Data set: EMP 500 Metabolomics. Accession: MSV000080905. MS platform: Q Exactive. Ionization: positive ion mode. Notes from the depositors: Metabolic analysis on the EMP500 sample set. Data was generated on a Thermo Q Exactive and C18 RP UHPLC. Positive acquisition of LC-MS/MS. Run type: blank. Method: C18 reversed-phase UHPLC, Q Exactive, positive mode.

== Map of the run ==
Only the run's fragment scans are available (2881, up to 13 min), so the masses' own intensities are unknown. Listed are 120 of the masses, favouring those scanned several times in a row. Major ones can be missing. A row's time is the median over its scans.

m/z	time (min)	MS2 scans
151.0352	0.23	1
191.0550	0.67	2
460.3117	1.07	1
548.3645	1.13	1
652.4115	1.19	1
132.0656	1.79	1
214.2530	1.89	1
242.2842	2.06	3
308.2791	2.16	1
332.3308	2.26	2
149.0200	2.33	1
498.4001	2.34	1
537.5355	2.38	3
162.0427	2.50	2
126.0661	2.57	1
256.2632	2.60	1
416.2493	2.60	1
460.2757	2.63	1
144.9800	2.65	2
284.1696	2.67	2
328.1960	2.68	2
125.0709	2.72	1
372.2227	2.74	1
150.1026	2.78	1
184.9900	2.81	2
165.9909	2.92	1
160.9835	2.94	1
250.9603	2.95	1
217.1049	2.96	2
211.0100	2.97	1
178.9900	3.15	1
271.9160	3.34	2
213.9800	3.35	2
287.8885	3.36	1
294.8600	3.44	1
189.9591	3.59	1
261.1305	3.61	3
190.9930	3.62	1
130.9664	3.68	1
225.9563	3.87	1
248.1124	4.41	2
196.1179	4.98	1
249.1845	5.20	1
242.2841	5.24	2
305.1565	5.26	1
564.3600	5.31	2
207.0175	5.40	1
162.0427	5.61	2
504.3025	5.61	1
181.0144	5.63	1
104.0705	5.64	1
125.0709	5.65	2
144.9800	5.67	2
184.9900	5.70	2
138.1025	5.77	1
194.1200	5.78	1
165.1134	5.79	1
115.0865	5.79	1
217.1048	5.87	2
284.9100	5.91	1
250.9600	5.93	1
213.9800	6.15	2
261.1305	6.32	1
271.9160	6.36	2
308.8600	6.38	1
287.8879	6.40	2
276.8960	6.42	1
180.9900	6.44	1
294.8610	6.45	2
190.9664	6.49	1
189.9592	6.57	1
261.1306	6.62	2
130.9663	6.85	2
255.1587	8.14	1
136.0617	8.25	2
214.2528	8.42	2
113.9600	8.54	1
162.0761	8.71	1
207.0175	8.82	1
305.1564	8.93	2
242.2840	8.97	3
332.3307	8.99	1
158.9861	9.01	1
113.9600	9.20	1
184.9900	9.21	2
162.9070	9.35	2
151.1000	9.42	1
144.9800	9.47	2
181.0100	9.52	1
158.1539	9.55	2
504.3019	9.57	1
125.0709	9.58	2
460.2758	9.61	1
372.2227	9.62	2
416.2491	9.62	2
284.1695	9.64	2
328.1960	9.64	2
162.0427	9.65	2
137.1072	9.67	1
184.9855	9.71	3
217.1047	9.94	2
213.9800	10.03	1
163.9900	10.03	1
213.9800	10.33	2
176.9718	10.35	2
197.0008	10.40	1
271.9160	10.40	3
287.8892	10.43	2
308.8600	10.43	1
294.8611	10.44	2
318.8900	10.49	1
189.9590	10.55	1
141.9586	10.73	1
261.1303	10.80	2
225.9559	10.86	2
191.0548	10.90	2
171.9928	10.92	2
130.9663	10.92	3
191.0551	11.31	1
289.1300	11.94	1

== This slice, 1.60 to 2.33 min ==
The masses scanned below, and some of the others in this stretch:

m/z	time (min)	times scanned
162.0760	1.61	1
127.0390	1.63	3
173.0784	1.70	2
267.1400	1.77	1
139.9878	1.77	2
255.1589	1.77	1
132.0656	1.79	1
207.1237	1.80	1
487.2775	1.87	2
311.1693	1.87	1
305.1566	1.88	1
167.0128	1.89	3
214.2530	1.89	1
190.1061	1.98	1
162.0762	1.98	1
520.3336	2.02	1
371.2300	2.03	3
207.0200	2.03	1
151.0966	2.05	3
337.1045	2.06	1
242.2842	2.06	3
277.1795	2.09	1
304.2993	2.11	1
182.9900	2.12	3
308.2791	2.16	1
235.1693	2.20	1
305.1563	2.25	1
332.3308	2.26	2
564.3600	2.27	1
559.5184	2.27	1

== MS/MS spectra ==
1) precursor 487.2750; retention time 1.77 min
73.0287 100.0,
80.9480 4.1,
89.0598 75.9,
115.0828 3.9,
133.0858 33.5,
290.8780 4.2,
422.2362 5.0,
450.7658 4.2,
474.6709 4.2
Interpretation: Tentative composition C21H43O12+. (p = 0.54).
Peak assignments: 89.0598 = C4H9O2+; 73.0287 = C3H5O2+
Chance of each structure for C21H42O12 [M+H]+: O=COCCOCCOCCOCCOCCOCCOCCOCCOCCOCCO (in silico), p=0.14; something else, p=0.86

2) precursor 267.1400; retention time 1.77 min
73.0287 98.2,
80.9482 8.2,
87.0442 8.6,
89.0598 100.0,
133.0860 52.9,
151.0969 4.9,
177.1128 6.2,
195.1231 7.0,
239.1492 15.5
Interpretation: By mass alone: 89.0598 C4H9O2+, 87.0442 C4H7O2+, 73.0287 C3H5O2+. Often a marker: 89.0598 (polyethylene glycol unit); isomers are possible.

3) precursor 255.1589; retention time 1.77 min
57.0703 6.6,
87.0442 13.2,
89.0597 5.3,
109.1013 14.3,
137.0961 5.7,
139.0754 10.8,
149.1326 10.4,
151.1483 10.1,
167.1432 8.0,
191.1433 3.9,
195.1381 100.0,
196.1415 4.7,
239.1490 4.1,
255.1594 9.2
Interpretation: Ion formula C14H23O4+; adduct and structure open. (p = 0.99).
Peak assignments: 255.1594 = C14H23O4+ (precursor); 195.1381 = C12H19O2+ (loss of C2H4O2); 167.1432 = C11H19O+ (loss of C3H4O3); 151.1483 = C11H19+; 149.1326 = C11H17+; 139.0754 = C8H11O2+; 137.0961 = C9H13O+; 109.1013 = C8H13+; 87.0442 = C4H7O2+; 57.0703 = C4H9+

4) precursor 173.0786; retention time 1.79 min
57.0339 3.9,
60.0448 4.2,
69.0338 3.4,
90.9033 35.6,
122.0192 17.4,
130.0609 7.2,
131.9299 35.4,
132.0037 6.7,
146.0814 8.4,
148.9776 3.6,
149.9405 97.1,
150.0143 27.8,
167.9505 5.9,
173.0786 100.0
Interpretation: Tentative composition C6H14NaO4+. Much of the strong signal is not assigned to this ion.

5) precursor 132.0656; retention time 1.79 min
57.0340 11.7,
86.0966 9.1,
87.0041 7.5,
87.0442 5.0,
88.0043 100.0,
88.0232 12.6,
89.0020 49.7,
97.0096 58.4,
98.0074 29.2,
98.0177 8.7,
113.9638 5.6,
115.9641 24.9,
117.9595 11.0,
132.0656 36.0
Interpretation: Tentative composition C5H10NO3+. This spectrum alone may not be enough to confirm it. Much of the strong signal is not assigned to this ion.

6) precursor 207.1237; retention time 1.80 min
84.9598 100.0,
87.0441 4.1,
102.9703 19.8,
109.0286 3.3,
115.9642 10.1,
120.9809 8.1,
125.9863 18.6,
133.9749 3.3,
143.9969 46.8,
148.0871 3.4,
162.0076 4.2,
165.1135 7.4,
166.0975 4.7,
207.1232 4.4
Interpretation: Tentative composition C10H15N4O+. This ion alone may not settle the call. Much of the strong signal is not assigned to this ion.

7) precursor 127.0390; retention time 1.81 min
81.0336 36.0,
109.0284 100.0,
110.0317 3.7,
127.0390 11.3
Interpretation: Ion formula C6H7O3+; adduct and structure open. (p = 1.00).
Peak assignments: 127.0390 = C6H7O3+ (precursor); 109.0284 = C6H5O2+ (loss of H2O); 81.0336 = C5H5O+ (loss of CH2O2)

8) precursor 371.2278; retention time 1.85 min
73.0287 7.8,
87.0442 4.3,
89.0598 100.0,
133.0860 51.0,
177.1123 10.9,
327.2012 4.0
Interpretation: Tentative composition C16H35O9+. (p = 0.77).
Peak assignments: 177.1123 = C8H17O4+; 89.0598 = C4H9O2+; 87.0442 = C4H7O2+; 73.0287 = C3H5O2+

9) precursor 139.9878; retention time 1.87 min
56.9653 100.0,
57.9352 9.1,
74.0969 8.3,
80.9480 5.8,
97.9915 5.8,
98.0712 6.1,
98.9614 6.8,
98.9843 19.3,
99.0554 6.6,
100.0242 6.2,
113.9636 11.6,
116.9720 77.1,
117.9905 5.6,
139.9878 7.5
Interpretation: Likely inorganic or metal-containing ion. (p = 0.80)

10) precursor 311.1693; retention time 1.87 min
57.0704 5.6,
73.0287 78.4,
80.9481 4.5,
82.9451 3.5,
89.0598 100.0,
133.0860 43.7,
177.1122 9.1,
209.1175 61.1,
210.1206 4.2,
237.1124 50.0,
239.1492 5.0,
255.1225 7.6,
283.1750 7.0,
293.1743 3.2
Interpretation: C13H27O8+; most likely C13H26O8 as [M+H]+. No structure assigned. (p = 0.97).
Peak assignments: 283.1750 = C12H27O7+ (loss of CO); 239.1492 = C10H23O6+ (loss of C3H4O2); 209.1175 = C12H17O3+; 177.1122 = C8H17O4+; 89.0598 = C4H9O2+; 73.0287 = C3H5O2+; 57.0704 = C4H9+
Chance of each structure for C13H26O8 [M+H]+: O=COCCOCCOCCOCCOCCOCCO, p=0.57; something else, p=0.43

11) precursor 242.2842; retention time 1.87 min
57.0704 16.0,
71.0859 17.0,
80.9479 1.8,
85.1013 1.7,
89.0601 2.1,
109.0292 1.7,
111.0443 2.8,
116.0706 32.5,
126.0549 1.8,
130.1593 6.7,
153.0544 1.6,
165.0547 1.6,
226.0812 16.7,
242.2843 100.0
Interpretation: Ion formula C16H36N+; adduct and structure open.

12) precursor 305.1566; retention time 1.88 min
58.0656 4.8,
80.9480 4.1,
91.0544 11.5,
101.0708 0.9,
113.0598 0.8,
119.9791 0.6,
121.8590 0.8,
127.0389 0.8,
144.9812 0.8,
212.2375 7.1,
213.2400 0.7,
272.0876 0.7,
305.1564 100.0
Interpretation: Ion formula C12H26NaO7+; adduct and structure open. This ion alone may not settle the call.

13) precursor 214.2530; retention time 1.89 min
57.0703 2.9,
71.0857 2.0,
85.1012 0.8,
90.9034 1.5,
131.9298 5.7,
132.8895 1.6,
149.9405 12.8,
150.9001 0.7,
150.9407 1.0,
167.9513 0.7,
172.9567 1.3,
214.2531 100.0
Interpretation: Tentative composition C14H32N+.

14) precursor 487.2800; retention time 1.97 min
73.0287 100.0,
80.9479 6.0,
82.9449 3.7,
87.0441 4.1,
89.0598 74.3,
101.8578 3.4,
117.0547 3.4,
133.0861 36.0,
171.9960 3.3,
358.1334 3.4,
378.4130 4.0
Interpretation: Candidate ion formulas, none certain: C27H39N2O6+, score 0.25; C25H44O7P+, score 0.20. By mass alone: 89.0598 C4H9O2+, 73.0287 C3H5O2+. Often a marker: 89.0598 (polyethylene glycol unit); isomers are possible.

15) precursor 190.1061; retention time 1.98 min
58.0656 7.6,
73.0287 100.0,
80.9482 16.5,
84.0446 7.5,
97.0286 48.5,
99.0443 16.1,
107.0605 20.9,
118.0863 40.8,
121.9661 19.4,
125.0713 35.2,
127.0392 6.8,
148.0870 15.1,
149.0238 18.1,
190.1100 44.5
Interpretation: Candidate ion formulas, none certain: C8H16NO4+, score 0.12. By mass alone: 125.0713 C6H9N2O+, 118.0863 C5H12NO2+, 107.0605 C6H7N2+, 99.0443 C5H7O2+, 84.0446 C4H6NO+, 73.0287 C3H5O2+, 58.0656 C3H8N+.

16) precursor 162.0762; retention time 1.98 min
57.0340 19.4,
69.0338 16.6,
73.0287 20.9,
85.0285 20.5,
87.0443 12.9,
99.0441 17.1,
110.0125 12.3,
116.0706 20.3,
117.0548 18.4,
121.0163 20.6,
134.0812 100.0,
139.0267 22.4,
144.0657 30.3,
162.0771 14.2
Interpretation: Ion formula C6H12NO4+; adduct and structure open. (p = 0.97).
Peak assignments: 162.0771 = C6H12NO4+ (precursor); 144.0657 = C6H10NO3+ (loss of H2O); 134.0812 = C5H12NO3+ (loss of CO); 117.0548 = C5H9O3+ (loss of CH3NO); 116.0706 = C5H10NO2+ (loss of CH2O2); 99.0441 = C5H7O2+ (loss of CH5NO2); 87.0443 = C4H7O2+ (loss of C2H5NO2); 85.0285 = C4H5O2+ (loss of C2H7NO2); 73.0287 = C3H5O2+ (loss of C3H7NO2); 69.0338 = C4H5O+ (loss of C2H7NO3); 57.0340 = C3H5O+

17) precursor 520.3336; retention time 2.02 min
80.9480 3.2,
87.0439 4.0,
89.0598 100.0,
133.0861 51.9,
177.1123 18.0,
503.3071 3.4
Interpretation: Putatively undecaethylene glycol (C22H46O12, [M+NH4]+): C(COCCOCCOCCOCCOCCOCCOCCOCCO)OCCOCCO.
Peak assignments: 503.3071 = C22H47O12+ (loss of NH3); 177.1123 = C8H17O4+ (*CCOCCOCCOCCO); 89.0598 = C4H9O2+ (*CCOCCO); 87.0439 = C4H7O2+

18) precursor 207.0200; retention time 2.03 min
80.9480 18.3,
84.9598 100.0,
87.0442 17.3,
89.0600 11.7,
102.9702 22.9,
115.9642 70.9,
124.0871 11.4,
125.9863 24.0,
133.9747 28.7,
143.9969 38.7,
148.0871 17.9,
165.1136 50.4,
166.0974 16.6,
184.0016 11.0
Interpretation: Reads as calcium adduct ion (CaC8H9NO3+). (p = 0.66)

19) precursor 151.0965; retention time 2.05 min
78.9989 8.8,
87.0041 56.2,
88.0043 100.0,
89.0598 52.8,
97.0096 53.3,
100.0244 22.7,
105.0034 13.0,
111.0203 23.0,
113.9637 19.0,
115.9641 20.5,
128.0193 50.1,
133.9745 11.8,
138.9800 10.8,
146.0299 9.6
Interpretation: Ion formula C6H15O4+; adduct and structure open. Much of the strong signal is not assigned to this ion.

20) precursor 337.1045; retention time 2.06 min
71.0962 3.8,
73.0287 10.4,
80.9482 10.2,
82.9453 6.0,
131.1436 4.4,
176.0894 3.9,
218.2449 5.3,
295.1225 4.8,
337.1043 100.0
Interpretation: Ion formula C18H18NaO5+; adduct and structure open. This ion alone may not settle the call.

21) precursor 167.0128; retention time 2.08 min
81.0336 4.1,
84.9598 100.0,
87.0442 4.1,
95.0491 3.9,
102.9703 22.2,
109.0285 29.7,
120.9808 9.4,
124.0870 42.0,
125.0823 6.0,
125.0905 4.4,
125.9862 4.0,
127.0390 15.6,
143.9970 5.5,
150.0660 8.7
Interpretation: Reads as calcium adduct ion (CaC5H7N2O2+). (p = 0.61)

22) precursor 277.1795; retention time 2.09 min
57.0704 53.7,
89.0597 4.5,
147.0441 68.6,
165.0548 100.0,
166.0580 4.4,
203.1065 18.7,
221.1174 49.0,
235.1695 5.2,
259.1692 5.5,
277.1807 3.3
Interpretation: Ion formula C17H25O3+; adduct and structure open. (p = 1.00). Likely class: Cinnamic acids and derivatives.
Peak assignments: 277.1807 = C17H25O3+ (precursor); 259.1692 = C17H23O2+ (loss of H2O); 235.1695 = C15H23O2+ (loss of C2H2O); 221.1174 = C13H17O3+ (loss of C4H8); 203.1065 = C13H15O2+ (loss of C4H10O); 165.0548 = C9H9O3+; 147.0441 = C9H7O2+; 57.0704 = C4H9+

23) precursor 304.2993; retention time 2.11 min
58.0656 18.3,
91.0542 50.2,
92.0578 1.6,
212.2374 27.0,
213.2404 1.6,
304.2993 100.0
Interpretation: [M]+ of C21H38N: Benzododecinium, CCCCCCCCCCCC[N+](C)(C)Cc1ccccc1, or an isomer much like it. (p = 0.96).
Peak assignments: 304.2993 = C21H38N+ (precursor); 212.2374 = C14H30N+ (loss of C7H8); 91.0542 = C7H7+; 58.0656 = C3H8N+
Chance of each structure for C21H38N [M]+: Benzododecinium, CCCCCCCCCCCC[N+](C)(C)Cc1ccccc1, p=0.48; something else, p=0.52

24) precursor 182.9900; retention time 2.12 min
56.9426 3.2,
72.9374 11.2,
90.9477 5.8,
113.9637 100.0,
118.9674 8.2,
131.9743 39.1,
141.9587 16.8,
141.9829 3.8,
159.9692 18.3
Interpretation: Likely inorganic or metal-containing ion. (p = 0.80)

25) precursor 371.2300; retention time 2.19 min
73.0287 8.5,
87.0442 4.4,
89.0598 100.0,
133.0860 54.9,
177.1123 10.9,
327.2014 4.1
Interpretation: [M+H]+ of C16H34O9; best candidate, uncertain: Octaethylene glycol, OCCOCCOCCOCCOCCOCCOCCOCCO. (p = 0.66).
Peak assignments: 327.2014 = C14H31O8+ (loss of C2H4O); 177.1123 = C8H17O4+; 89.0598 = C4H9O2+; 87.0442 = C4H7O2+; 73.0287 = C3H5O2+
Chance of each structure for C16H34O9 [M+H]+: Octaethylene glycol, OCCOCCOCCOCCOCCOCCOCCOCCO, p=0.66; something else, p=0.34

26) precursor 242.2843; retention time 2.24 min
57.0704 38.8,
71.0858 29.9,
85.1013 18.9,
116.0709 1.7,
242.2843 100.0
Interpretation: Ion formula C16H36N+; adduct and structure open. (p = 1.00).
Peak assignments: 242.2843 = C16H36N+ (precursor); 85.1013 = C6H13+; 71.0858 = C5H11+; 57.0704 = C4H9+

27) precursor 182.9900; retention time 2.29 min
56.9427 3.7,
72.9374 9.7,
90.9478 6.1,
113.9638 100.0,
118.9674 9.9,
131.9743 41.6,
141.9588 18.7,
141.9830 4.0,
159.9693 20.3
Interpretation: Likely inorganic or metal-containing ion. (p = 0.80)

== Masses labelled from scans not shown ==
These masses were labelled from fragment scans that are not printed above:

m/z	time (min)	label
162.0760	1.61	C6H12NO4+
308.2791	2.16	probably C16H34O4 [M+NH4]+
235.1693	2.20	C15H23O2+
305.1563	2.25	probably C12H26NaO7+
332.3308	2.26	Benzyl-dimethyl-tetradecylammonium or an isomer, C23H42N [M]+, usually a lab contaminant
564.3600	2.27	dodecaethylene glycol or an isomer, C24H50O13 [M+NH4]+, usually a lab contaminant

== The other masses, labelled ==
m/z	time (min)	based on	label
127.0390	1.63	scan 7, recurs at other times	C6H7O3+ (perhaps background, or a peak's tail)
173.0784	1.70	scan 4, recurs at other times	tentatively C6H14NaO4+ (the spectrum may be mixed) (perhaps background, or a peak's tail)
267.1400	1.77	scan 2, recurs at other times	unknown (perhaps background, or a peak's tail)
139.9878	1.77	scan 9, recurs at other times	probably an inorganic or metal-containing ion (perhaps background, or a peak's tail)
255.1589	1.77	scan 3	C14H23O4+
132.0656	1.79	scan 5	tentatively C5H10NO3+ (the spectrum may be mixed)
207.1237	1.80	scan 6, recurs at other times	tentatively C10H15N4O+ (the spectrum may be mixed) (perhaps background, or a peak's tail)
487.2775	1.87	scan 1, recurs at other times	tentatively C21H43O12+ (perhaps background, or a peak's tail)
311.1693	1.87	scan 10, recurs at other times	probably C13H26O8 [M+H]+ (perhaps background, or a peak's tail)
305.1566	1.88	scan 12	probably C12H26NaO7+
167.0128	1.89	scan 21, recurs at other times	probably a calcium adduct ion (perhaps background, or a peak's tail)
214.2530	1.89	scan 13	tentatively C14H32N+
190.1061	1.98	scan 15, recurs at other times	unknown (perhaps background, or a peak's tail)
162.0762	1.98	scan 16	C6H12NO4+
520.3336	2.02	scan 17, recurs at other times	putatively undecaethylene glycol, C22H46O12 [M+NH4]+, usually a lab contaminant (perhaps background, or a peak's tail)
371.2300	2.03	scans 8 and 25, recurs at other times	tentatively Octaethylene glycol, C16H34O9 [M+H]+, usually a lab contaminant (perhaps background, or a peak's tail)
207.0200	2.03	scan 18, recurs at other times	probably a calcium adduct ion (perhaps background, or a peak's tail)
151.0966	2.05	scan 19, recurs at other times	probably C6H15O4+ (the spectrum may be mixed) (perhaps background, or a peak's tail)
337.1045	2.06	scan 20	probably C18H18NaO5+
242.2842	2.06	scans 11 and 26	probably C16H36N+
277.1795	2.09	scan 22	C17H25O3+
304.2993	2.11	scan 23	Benzododecinium or an isomer, C21H38N [M]+, usually a lab contaminant
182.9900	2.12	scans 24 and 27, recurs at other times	probably an inorganic or metal-containing ion (perhaps background, or a peak's tail)
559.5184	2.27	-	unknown